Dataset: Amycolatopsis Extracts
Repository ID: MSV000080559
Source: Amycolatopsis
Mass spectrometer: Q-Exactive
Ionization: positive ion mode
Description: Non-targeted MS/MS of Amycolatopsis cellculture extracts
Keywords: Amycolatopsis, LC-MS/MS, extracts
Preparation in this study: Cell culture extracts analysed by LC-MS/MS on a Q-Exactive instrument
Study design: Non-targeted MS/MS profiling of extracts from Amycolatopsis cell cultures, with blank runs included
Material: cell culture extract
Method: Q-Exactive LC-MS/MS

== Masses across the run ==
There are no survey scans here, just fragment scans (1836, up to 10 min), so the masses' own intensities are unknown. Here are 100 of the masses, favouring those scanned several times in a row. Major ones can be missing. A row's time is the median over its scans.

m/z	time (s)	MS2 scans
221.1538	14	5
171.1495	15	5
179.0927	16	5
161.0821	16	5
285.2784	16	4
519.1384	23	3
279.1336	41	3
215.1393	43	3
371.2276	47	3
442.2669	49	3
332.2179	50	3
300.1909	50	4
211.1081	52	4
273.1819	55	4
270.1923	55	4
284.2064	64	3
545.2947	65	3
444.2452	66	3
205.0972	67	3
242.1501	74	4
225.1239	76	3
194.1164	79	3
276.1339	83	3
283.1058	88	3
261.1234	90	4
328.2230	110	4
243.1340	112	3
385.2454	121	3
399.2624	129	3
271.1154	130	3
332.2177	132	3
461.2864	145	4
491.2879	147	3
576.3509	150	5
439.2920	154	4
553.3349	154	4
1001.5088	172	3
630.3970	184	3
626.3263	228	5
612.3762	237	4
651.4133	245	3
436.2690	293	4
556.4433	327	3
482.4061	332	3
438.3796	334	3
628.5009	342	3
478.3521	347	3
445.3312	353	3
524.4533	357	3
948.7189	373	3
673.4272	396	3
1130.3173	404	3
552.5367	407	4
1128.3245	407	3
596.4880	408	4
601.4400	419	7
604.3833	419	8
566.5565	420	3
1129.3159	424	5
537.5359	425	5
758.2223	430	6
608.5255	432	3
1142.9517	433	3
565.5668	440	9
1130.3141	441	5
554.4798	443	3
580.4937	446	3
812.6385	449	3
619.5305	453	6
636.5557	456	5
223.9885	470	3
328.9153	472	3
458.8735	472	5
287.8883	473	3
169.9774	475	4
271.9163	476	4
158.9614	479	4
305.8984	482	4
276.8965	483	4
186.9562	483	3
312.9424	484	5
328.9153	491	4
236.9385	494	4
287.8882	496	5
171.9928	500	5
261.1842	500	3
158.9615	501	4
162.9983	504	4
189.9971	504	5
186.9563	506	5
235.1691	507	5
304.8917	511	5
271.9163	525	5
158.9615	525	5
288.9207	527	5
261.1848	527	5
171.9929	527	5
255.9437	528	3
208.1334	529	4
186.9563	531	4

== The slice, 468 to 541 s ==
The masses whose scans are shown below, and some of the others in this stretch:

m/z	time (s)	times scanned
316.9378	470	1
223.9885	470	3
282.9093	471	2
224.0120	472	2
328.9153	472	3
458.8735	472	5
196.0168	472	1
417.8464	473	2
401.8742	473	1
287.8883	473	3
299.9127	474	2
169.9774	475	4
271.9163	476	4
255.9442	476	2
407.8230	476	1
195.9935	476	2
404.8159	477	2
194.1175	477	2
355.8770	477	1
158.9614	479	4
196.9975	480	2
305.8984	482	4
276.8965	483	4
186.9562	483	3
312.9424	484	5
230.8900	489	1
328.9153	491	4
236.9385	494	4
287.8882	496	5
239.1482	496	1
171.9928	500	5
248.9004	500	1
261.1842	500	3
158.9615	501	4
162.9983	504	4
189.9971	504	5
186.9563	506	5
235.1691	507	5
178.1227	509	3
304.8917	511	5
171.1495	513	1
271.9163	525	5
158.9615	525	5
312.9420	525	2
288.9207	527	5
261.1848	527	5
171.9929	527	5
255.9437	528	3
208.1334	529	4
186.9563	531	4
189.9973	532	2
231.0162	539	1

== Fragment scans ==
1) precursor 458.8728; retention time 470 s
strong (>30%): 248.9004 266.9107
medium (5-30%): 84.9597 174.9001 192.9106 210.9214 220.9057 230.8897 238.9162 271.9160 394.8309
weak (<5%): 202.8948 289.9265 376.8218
Reads as inorganic or metal-containing ion.

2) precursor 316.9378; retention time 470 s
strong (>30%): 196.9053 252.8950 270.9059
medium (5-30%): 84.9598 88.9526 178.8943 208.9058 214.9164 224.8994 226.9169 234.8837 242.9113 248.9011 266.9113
Reads as inorganic or metal-containing ion.

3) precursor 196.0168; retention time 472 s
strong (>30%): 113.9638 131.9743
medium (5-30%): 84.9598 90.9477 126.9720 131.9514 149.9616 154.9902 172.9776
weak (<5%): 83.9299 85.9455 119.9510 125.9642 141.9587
Reads as inorganic or metal-containing ion.

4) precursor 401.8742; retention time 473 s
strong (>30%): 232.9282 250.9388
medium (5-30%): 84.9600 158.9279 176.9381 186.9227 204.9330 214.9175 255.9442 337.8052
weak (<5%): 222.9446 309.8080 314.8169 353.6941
Reads as inorganic or metal-containing ion.

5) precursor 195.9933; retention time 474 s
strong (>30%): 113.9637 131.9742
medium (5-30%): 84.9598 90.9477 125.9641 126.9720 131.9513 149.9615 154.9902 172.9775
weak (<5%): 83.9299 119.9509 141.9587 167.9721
Reads as inorganic or metal-containing ion.

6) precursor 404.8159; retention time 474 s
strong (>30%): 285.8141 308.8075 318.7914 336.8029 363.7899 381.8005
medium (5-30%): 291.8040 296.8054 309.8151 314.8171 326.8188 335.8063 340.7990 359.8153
Reads as inorganic or metal-containing ion.

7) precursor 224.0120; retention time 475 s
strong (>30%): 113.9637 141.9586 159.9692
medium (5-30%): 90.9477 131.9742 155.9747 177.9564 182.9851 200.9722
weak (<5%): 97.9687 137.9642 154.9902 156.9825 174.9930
Reads as inorganic or metal-containing ion.

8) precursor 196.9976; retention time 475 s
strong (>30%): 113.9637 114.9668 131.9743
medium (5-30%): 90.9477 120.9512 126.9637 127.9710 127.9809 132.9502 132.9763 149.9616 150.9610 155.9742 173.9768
Reads as inorganic or metal-containing ion.

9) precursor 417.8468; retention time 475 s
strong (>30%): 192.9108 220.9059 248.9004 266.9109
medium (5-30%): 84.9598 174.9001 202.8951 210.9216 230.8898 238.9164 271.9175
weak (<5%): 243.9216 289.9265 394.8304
Reads as inorganic or metal-containing ion.

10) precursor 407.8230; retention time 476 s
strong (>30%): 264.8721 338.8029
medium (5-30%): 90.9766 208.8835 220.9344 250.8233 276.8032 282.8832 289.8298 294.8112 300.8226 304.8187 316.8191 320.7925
Reads as inorganic or metal-containing ion.

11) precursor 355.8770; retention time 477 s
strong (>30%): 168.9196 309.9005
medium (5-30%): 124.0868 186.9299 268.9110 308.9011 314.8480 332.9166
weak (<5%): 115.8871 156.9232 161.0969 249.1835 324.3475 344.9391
Reads as inorganic or metal-containing ion.

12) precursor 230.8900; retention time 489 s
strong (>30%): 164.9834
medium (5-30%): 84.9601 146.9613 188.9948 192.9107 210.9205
Reads as inorganic or metal-containing ion. A better scan would help confirm this.

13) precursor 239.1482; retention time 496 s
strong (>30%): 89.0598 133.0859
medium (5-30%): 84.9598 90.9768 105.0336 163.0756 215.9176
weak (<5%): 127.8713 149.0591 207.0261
Likely pentaethylene glycol, OCCOCCOCCOCCOCCO or a close isomer (C10H22O6, [M+H]+).
Peaks:
- 89.0598 C4H9O2+
- 105.0336 C7H5O+
- 133.0859 C6H13O3+
Candidates for C10H22O6 [M+H]+, with the chance of each:
- pentaethylene glycol, OCCOCCOCCOCCOCCO, p=0.36
- not listed, p=0.64

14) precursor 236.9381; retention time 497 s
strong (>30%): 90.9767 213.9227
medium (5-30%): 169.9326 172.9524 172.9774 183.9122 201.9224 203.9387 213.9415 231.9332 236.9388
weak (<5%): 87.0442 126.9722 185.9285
Reads as inorganic or metal-containing ion.

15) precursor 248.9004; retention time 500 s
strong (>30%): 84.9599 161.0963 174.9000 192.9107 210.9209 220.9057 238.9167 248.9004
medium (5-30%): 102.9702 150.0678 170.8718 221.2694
Reads as inorganic or metal-containing ion.

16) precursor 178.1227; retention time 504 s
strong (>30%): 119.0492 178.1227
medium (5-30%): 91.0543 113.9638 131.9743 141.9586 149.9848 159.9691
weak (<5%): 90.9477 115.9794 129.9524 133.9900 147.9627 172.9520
The ion is C11H16NO+.

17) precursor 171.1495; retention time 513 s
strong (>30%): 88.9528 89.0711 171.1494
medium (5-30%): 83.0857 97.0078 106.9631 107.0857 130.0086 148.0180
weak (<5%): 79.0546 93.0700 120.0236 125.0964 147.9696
C9H19N2O+; most likely C9H18N2O as [M+H]+. No structure assigned.

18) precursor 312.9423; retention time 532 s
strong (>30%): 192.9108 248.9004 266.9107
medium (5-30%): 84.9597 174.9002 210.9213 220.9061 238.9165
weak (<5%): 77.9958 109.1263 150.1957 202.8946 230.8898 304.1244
Reads as inorganic or metal-containing ion.

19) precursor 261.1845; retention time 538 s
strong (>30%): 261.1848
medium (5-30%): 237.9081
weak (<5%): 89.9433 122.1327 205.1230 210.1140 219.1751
Ion formula probably C17H25O2+.

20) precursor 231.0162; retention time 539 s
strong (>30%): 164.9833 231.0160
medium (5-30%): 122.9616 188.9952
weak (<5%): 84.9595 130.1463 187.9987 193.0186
Reads as inorganic or metal-containing ion.

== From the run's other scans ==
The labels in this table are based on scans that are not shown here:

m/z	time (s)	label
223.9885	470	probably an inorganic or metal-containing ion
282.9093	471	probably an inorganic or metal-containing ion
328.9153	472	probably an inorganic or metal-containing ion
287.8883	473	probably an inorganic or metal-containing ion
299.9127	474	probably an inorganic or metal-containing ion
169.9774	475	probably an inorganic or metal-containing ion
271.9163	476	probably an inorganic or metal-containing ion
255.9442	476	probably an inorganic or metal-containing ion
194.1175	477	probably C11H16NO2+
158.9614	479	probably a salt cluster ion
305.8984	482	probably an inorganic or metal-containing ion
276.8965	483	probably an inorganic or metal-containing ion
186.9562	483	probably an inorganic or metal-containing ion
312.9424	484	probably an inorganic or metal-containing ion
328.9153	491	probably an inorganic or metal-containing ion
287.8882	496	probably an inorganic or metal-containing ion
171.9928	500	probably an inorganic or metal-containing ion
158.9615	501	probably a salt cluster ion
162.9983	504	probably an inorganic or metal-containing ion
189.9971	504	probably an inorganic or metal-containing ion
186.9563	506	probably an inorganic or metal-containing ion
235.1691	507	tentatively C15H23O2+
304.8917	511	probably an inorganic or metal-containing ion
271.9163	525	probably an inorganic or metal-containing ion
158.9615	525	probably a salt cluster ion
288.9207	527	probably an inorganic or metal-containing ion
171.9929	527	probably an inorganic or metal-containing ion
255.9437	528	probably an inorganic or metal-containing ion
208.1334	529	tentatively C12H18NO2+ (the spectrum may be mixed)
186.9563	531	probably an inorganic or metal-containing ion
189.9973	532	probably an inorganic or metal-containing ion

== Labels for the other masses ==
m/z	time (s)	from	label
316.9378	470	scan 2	probably an inorganic or metal-containing ion
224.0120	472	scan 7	probably an inorganic or metal-containing ion
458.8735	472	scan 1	probably an inorganic or metal-containing ion
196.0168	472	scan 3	probably an inorganic or metal-containing ion
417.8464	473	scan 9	probably an inorganic or metal-containing ion
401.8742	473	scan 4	probably an inorganic or metal-containing ion
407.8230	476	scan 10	probably an inorganic or metal-containing ion
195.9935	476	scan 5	probably an inorganic or metal-containing ion
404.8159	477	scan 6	probably an inorganic or metal-containing ion
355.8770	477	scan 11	probably an inorganic or metal-containing ion
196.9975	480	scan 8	probably an inorganic or metal-containing ion
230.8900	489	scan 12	probably an inorganic or metal-containing ion
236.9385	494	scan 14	probably an inorganic or metal-containing ion
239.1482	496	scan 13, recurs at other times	likely pentaethylene glycol or an isomer, C10H22O6 [M+H]+, usually a lab contaminant (perhaps background, or a peak's tail)
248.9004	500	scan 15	probably an inorganic or metal-containing ion
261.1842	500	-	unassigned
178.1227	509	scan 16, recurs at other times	probably C11H16NO+ (perhaps background, or a peak's tail)
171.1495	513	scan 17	probably C9H18N2O [M+H]+
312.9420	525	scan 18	probably an inorganic or metal-containing ion
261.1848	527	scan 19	tentatively C17H25O2+
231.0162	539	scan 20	probably an inorganic or metal-containing ion